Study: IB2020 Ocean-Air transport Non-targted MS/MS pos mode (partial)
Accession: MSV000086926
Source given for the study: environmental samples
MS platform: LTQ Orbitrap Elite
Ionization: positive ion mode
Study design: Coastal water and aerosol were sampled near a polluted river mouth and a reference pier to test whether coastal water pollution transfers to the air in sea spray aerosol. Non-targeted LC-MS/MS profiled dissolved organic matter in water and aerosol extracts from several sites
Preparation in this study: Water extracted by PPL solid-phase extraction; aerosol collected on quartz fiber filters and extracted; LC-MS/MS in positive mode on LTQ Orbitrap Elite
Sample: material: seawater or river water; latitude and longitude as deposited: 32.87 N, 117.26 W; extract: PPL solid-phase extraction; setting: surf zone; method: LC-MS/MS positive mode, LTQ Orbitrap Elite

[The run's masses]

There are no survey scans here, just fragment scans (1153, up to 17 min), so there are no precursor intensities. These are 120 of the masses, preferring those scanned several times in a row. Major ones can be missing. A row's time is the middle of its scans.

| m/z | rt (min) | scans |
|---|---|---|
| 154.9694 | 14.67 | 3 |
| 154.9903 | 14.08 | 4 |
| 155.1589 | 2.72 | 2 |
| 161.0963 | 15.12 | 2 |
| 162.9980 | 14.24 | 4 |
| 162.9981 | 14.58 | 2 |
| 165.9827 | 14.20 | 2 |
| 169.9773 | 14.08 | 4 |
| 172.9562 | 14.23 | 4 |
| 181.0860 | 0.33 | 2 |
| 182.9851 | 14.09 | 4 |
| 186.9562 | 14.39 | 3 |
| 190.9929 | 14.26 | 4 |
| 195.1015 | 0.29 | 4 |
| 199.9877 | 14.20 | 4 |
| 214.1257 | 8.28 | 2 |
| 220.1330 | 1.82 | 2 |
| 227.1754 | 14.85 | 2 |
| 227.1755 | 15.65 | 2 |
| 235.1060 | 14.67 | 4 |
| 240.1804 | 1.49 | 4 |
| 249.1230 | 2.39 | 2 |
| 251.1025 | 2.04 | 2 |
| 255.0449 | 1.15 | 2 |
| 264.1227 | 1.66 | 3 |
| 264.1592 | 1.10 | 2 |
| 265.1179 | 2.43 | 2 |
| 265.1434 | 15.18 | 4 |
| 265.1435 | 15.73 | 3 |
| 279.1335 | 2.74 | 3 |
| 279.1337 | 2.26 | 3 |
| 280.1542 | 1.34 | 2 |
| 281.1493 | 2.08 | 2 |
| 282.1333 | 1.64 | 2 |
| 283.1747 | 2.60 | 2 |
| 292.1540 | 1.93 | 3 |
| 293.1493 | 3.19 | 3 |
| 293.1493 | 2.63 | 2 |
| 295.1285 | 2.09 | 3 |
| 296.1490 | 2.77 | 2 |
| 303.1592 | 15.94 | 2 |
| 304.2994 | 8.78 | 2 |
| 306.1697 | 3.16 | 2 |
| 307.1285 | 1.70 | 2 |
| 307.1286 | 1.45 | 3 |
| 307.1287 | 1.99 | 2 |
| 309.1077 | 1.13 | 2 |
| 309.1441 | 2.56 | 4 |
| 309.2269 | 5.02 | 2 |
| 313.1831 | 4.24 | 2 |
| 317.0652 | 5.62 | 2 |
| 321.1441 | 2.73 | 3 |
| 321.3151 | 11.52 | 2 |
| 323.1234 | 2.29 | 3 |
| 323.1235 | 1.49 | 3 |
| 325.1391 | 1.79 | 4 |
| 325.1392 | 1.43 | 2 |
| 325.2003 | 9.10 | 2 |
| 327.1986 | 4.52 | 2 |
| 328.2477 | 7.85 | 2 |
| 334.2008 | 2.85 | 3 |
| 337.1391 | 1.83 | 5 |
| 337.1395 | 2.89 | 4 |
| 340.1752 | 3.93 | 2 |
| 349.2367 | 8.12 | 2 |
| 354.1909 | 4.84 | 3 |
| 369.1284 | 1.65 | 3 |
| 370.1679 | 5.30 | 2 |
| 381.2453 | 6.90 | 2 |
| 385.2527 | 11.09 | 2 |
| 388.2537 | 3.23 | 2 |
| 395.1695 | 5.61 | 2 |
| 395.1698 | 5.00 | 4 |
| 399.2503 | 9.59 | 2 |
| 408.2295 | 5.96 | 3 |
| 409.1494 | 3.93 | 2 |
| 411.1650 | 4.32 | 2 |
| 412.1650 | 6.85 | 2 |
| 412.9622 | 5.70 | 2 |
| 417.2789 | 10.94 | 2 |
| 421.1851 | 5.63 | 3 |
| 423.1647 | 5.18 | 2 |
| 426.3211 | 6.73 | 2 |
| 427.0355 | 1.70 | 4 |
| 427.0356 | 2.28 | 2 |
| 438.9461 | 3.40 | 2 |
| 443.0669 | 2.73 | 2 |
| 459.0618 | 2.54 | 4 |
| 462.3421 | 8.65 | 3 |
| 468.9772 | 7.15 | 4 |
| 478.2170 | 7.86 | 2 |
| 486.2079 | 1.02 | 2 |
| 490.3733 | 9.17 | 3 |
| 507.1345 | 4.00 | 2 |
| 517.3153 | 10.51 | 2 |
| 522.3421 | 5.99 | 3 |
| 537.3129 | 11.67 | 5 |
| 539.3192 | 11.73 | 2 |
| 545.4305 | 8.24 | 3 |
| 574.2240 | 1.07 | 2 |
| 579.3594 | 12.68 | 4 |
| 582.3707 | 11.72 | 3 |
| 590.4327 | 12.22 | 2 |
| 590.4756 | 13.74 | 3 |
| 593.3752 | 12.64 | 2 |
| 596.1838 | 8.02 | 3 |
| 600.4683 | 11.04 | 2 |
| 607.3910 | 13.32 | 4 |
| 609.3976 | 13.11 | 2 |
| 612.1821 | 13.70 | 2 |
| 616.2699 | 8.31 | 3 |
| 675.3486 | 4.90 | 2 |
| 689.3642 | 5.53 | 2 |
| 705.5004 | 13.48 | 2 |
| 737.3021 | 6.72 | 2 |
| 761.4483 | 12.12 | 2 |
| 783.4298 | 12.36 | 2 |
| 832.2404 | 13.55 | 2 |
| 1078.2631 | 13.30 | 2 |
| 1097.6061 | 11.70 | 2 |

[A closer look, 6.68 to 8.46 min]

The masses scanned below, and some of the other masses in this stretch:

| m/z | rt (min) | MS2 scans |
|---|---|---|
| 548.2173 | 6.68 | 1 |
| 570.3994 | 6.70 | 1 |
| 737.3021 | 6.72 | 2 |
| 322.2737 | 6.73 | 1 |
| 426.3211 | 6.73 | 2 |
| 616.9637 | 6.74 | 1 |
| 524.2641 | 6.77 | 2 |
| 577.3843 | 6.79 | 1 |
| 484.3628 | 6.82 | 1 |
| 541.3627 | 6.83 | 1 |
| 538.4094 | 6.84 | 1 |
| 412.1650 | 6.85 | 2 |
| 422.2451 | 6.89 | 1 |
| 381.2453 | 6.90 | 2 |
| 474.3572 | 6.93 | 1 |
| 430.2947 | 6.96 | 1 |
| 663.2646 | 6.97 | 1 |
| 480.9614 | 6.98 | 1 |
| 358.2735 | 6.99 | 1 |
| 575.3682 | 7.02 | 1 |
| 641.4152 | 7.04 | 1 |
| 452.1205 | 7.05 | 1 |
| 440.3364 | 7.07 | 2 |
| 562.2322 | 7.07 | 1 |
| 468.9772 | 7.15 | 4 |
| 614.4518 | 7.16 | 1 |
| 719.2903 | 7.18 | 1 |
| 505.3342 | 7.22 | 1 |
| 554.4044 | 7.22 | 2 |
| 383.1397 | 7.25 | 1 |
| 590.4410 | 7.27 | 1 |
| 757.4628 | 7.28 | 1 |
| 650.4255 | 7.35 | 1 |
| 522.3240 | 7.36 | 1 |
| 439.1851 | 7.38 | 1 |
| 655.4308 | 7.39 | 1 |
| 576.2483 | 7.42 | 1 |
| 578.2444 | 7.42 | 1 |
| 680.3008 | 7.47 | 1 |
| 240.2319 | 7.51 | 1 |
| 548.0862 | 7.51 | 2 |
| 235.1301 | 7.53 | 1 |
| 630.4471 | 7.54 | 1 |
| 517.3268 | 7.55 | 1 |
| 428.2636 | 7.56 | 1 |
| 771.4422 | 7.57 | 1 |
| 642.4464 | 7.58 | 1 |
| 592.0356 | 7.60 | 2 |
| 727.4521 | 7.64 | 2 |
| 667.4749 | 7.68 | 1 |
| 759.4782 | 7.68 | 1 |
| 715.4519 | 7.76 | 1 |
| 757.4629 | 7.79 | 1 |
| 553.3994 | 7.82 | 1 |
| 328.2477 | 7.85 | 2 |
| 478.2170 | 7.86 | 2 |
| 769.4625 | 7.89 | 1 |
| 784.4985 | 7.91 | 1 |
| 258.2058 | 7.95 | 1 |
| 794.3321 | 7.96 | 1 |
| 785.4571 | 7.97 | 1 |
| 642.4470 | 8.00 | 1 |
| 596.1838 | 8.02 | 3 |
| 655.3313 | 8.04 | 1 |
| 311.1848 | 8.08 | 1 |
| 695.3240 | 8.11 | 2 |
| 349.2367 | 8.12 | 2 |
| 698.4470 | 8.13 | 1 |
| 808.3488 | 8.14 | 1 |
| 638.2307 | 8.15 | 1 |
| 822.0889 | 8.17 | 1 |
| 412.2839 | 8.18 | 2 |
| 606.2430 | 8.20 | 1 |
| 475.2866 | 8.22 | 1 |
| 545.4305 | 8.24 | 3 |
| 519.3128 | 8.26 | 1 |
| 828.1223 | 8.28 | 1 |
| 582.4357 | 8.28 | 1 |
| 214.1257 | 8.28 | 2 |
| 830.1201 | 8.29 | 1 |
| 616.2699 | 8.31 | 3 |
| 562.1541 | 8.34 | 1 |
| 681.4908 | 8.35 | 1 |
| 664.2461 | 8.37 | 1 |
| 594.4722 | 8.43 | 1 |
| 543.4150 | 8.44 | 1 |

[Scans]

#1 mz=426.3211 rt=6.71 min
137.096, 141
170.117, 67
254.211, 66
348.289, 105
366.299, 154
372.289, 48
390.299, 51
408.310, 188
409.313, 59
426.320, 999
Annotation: Ion C24H44NO5+, likely [M+H]+ of C24H43NO5; structure open.

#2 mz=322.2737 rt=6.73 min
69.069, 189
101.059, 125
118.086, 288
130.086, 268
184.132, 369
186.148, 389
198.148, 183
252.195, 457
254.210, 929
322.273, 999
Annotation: Peaks explained: 254.210 C15H28NO2+, 252.195 C15H26NO2+, 186.148 C10H20NO2+, 184.132 C10H18NO2+, 130.086 C6H12NO2+, 118.086 C5H12NO2+. Ion C20H36NO2+, likely [M+H]+ of C20H35NO2; structure open.

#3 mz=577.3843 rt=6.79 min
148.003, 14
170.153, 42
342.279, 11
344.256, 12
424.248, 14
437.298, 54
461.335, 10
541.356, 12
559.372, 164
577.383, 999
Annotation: Fragments: 559.372 C32H51N2O6+, 437.298 C24H41N2O5+, 170.153 C10H20NO+. Tentative composition C32H53N2O7+.

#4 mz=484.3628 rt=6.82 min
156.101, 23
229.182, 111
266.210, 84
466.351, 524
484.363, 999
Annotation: Assigned ions: 466.351 C27H48NO5+, 266.210 C16H28NO2+, 156.101 C8H14NO2+. Tentative composition C27H50NO6+.

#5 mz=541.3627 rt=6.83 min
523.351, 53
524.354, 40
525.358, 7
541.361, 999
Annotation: Precursor loses H2O to 523.351. Tentative composition C32H49N2O5+. Another ion of the same compound would help confirm this.

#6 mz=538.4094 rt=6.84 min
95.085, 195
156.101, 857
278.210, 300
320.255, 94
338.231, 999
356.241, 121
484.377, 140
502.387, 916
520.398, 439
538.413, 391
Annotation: Fragment formulas: 502.387 C31H52NO4+, 338.231 C19H32NO4+, 156.101 C8H14NO2+. Ion C31H56NO6+, likely [M+H]+ of C31H55NO6; structure open.

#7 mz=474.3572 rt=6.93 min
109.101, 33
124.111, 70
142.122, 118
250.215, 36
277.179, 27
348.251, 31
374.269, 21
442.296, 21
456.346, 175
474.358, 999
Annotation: Assigned product ions: 456.346 C29H46NO3+, 348.251 C21H34NO3+, 250.215 C16H28NO+, 142.122 C8H16NO+, 124.111 C8H14N+, 109.101 C8H13+. The ion is C29H48NO4+.

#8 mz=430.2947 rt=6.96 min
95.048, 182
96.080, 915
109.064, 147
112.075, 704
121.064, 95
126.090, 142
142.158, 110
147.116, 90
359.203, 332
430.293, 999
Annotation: Fragments: 112.075 C6H10NO+, 109.064 C7H9O+, 96.080 C6H10N+, 95.048 C6H7O+. The ion is C26H40NO4+.

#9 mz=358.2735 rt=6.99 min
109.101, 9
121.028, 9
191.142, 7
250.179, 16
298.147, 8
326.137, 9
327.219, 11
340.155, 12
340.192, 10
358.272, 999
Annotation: Tentative composition C23H36NO2+. This scan alone may not settle the call.

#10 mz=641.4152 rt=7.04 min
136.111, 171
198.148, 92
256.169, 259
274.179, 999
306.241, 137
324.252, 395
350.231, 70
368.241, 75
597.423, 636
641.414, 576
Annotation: Precursor loses CO2 to 597.423. Assigned product ions: 597.423 C36H57N2O5+, 324.252 C19H34NO3+, 306.241 C19H32NO2+, 274.179 C17H24NO2+, 256.169 C17H22NO+, 136.111 C9H14N+. Tentative composition C37H57N2O7+.

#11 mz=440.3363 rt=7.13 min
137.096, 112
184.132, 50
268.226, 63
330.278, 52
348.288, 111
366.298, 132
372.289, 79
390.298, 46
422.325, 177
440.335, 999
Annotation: Assigned product ions: 422.325 C25H44NO4+, 372.289 C24H38NO2+, 366.298 C22H40NO3+, 348.288 C22H38NO2+, 268.226 C16H30NO2+, 137.096 C9H13O+. The ion is C25H46NO5+.

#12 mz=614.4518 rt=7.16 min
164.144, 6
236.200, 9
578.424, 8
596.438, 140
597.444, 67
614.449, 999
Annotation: Precursor loses H2O to 596.438. Fragments: 596.438 C36H58N3O4+, 236.200 C15H26NO+. Tentative composition C36H60N3O5+.

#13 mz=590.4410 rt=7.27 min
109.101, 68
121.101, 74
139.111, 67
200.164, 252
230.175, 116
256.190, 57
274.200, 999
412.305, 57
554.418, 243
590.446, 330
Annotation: Fragments: 554.418 C35H56NO4+, 274.200 C14H28NO4+, 230.175 C12H24NO3+, 200.164 C11H22NO2+, 121.101 C9H13+, 109.101 C8H13+. Tentative composition C35H60NO6+.

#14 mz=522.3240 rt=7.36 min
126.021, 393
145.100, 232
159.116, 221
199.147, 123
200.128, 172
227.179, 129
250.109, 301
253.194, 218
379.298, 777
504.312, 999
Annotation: Assigned product ions: 504.312 C29H46NO4S+, 379.298 C27H39O+. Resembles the [M+H-2H2O]+ spectrum of Taurocholic acid (CC(CCC(=O)NCCS(=O)(=O)O)C1CCC2C3C(O)CC4CC(O)CCC4(C)C3CC(O)C12C, m/z 480.2778); the precursor differs by +C3H6. That gives C29H48NO5S+. The scaffold is a hypothesis.

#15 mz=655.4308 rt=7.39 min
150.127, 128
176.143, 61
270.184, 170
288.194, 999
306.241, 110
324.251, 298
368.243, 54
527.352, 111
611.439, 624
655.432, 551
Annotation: Precursor loses CO2 to 611.439. By mass alone: 150.127 C10H16N+. Candidate ion formulas, none certain: C38H59N2O7+ 0.28. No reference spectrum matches.

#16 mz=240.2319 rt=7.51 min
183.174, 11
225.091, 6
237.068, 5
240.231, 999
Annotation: The ion is C15H30NO+.

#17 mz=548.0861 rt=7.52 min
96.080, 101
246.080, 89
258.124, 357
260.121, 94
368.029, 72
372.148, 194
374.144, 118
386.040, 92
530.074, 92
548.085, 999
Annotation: Precursor loses H2O to 530.074. By mass alone: 96.080 C6H10N+. Candidate ion formulas, none certain: C19H27NNaO12S2+ 0.45. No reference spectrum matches.

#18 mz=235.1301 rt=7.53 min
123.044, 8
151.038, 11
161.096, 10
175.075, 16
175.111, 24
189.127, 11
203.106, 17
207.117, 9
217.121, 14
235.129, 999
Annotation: Assigned product ions: 175.111 C12H15O+, 161.096 C11H13O+, 123.044 C7H7O2+. Tentative composition C12H20NaO3+.

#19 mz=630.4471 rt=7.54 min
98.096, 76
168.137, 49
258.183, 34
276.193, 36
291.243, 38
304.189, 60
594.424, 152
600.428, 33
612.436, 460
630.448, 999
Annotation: The ion is C36H60N3O6+.

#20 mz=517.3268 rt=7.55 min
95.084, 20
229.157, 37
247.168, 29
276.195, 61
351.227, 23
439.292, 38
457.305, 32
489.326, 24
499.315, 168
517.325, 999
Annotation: Fragment formulas: 499.315 C29H43N2O5+, 457.305 C27H41N2O4+, 439.292 C27H39N2O3+, 276.195 C17H26NO2+, 247.168 C16H23O2+, 229.157 C16H21O+. The ion is C29H45N2O6+.

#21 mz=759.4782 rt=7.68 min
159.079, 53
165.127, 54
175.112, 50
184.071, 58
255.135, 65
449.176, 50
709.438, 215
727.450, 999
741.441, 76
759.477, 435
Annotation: Precursor loses CH4O to 727.450. By mass alone: 165.127 C11H17O+. No confident formula. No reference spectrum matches.

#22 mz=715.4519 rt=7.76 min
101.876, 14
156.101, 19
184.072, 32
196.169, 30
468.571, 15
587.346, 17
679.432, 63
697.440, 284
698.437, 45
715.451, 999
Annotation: Precursor loses H2O to 697.440. Assigned product ions: 697.440 C40H61N2O8+, 196.169 C12H22NO+, 156.101 C8H14NO2+. Tentative composition C40H63N2O9+.

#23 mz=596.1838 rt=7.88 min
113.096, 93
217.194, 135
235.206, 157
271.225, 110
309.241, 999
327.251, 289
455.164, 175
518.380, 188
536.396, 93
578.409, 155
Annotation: Precursor loses C2H8NO4P to 455.164. By mass alone: 113.096 C7H13O+. No confident formula. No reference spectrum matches.

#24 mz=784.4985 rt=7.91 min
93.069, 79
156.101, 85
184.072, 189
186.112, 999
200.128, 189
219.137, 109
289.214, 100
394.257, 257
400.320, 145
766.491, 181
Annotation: Fragment formulas: 394.257 C22H36NO5+, 186.112 C9H16NO3+. Tentative composition C45H70NO10+.

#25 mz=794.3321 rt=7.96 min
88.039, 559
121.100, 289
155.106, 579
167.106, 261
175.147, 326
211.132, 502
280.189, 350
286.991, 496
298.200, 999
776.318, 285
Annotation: Precursor loses H2O to 776.318. By mass alone: 155.106 C9H15O2+, 121.100 C9H13+, 88.039 C3H6NO2+. No confident formula. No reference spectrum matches.

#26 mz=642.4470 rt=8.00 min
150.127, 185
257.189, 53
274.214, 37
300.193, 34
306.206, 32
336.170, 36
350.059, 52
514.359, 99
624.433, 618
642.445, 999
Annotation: Assigned product ions: 624.433 C37H58N3O5+, 150.127 C10H16N+. Tentative composition C37H60N3O6+.

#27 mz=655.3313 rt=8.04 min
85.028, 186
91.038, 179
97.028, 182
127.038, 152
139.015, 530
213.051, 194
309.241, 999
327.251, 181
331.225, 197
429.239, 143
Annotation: Precursor loses C12H20O10 to 331.225. By mass alone: 127.038 C6H7O3+, 97.028 C5H5O2+, 91.038 C3H7O3+, 85.028 C4H5O2+. No confident formula. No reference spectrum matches.

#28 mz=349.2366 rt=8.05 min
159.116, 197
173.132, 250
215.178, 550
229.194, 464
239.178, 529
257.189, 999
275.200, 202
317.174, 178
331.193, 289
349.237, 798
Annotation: Fragments: 257.189 C18H25O+, 239.178 C18H23+, 229.194 C17H25+, 215.178 C16H23+. The ion is C21H33O4+.

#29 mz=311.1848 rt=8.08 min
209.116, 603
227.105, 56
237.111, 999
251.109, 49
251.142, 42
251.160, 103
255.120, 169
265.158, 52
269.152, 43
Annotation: Precursor loses C4H8 to 255.120. Assigned product ions: 237.111 C13H17O4+, 209.116 C12H17O3+. Ion C17H27O5+, likely [M+H]+ of C17H26O5; structure open.

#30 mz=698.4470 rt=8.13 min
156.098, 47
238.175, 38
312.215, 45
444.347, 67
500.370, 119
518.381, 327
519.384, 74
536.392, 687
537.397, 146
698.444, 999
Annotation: Precursor loses C6H10O5 to 536.392, C6H12O6 to 518.381. No confident formula. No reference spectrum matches.

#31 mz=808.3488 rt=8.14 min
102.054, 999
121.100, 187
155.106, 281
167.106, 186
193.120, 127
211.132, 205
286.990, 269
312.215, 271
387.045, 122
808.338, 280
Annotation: By mass alone: 155.106 C9H15O2+, 121.100 C9H13+, 102.054 C4H8NO2+. No confident formula. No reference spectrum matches.

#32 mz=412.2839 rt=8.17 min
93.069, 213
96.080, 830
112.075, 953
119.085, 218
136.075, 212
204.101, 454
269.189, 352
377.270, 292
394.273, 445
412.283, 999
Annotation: Fragment formulas: 204.101 C12H14NO2+, 112.075 C6H10NO+, 96.080 C6H10N+. The ion is C26H38NO3+.

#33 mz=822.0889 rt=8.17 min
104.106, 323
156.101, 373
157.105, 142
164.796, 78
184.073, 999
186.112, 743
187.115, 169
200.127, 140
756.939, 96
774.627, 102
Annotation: By mass alone: 156.101 C8H14NO2+, 104.106 C5H14NO+. Often a marker: 104.106 (choline); isomers are possible. No confident formula. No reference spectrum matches.

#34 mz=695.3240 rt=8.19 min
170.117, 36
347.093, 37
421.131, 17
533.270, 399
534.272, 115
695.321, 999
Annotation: Precursor loses C6H10O5 to 533.270. Tentative composition C33H52NaO14+. This scan alone may not settle the call.

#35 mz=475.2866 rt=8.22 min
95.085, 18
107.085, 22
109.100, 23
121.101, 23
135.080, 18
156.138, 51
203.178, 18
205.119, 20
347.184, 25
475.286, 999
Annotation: Tentative composition C22H44NaO9+. Another ion of the same compound would help confirm this.

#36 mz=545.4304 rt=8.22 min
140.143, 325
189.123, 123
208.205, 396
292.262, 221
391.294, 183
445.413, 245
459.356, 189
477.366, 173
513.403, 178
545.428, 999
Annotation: Assigned ions: 459.356 C28H47N2O3+, 445.413 C29H53N2O+, 391.294 C23H39N2O3+, 292.262 C19H34NO+, 208.205 C14H26N+, 140.143 C9H18N+. Ion C33H57N2O4+, likely [M+H]+ of C33H56N2O4; structure open.

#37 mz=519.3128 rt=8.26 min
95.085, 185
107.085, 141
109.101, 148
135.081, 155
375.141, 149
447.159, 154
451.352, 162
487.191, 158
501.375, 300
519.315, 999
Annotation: By mass alone: 109.101 C8H13+, 107.085 C8H11+, 95.085 C7H11+. No confident formula. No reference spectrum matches.

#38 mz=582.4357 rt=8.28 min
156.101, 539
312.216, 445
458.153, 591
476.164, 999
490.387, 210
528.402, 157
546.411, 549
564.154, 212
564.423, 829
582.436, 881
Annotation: Precursor loses H2O to 564.423, 3 H2O to 528.402. Assigned ions: 564.423 C33H58NO6+, 546.411 C33H56NO5+, 528.402 C33H54NO4+, 490.387 C30H52NO4+, 312.216 C17H30NO4+, 156.101 C8H14NO2+. Tentative composition C33H60NO7+.

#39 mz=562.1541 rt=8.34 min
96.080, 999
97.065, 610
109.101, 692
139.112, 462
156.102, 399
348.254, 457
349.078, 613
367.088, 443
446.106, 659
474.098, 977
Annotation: By mass alone: 109.101 C8H13+, 97.065 C6H9O+, 96.080 C6H10N+. No confident formula. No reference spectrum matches.

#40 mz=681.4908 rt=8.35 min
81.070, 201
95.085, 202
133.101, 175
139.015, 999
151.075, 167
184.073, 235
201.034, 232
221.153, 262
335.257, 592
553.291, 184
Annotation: By mass alone: 133.101 C10H13+, 95.085 C7H11+, 81.070 C6H9+. No confident formula. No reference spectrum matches.

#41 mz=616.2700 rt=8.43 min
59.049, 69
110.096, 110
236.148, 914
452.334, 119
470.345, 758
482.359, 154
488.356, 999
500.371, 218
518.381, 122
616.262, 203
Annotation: By mass alone: 110.096 C7H12N+, 59.049 C3H7O+. No confident formula. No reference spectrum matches.

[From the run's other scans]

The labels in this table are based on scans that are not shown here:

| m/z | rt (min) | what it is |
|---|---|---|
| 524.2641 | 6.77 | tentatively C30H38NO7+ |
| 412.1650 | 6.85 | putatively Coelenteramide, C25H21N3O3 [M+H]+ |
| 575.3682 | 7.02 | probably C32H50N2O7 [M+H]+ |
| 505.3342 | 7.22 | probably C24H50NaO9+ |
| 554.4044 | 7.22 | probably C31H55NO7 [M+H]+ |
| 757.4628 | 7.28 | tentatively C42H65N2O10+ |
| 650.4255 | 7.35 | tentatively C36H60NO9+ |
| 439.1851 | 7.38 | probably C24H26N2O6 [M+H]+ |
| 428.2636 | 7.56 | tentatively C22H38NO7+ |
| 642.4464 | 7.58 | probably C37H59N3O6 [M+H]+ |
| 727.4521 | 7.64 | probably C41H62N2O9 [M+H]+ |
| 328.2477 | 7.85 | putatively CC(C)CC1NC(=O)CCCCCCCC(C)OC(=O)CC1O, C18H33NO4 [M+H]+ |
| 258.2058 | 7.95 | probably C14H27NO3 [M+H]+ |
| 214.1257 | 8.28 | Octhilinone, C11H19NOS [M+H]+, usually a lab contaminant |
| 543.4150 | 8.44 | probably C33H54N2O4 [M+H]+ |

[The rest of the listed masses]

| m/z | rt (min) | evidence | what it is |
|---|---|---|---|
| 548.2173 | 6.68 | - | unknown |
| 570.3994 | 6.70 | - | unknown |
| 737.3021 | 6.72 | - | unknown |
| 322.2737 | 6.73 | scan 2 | probably C20H35NO2 [M+H]+ |
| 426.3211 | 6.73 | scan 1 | probably C24H43NO5 [M+H]+ |
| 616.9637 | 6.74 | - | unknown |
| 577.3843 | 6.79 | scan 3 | tentatively C32H53N2O7+ |
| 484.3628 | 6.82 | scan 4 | tentatively C27H50NO6+ |
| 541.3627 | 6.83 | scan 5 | tentatively C32H49N2O5+ |
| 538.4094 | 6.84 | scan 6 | probably C31H55NO6 [M+H]+ |
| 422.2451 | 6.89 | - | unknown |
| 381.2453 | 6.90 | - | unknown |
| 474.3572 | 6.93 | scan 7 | C29H48NO4+ |
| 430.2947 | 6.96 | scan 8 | C26H40NO4+ |
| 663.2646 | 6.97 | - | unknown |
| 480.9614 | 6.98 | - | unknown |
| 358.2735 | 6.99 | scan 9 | tentatively C23H36NO2+ |
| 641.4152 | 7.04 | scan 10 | tentatively C37H57N2O7+ |
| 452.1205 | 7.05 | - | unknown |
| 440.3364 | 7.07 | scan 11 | C25H46NO5+ |
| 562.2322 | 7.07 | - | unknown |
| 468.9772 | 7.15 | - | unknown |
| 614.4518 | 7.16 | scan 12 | tentatively C36H60N3O5+ |
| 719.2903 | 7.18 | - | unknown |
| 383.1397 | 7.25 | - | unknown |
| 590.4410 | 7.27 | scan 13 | tentatively C35H60NO6+ |
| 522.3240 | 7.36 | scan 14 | C29H48NO5S+ |
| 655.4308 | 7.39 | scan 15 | unknown |
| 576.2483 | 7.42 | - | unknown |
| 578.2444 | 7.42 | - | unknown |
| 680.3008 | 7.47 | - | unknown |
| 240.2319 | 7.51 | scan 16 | C15H30NO+ |
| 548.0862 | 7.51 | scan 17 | unknown |
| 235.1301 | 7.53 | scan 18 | tentatively C12H20NaO3+ |
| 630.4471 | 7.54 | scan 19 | C36H60N3O6+ |
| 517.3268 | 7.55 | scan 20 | C29H45N2O6+ |
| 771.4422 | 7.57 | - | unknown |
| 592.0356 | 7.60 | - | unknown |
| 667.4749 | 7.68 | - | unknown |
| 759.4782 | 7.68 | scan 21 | unknown |
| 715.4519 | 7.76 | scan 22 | tentatively C40H63N2O9+ |
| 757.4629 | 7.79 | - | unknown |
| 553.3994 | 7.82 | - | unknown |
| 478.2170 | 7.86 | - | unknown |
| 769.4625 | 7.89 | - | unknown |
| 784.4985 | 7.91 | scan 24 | tentatively C45H70NO10+ |
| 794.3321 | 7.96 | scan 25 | unknown |
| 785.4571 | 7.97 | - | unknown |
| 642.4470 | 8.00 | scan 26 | tentatively C37H60N3O6+ |
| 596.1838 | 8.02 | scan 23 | unknown |
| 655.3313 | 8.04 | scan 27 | unknown |
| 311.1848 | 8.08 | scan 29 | probably C17H26O5 [M+H]+ |
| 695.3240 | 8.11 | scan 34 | tentatively C33H52NaO14+ |
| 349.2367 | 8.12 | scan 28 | C21H33O4+ |
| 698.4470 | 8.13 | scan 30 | unknown |
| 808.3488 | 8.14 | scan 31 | unknown |
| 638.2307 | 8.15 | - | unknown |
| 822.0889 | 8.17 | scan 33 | unknown |
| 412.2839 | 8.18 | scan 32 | C26H38NO3+ |
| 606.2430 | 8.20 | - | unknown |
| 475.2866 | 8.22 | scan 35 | tentatively C22H44NaO9+ |
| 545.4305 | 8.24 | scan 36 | probably C33H56N2O4 [M+H]+ |
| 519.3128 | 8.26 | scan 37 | unknown |
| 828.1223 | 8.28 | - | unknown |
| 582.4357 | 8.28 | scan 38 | tentatively C33H60NO7+ |
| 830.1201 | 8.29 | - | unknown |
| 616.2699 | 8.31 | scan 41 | unknown |
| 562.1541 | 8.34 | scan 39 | unknown |
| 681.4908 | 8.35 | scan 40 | unknown |
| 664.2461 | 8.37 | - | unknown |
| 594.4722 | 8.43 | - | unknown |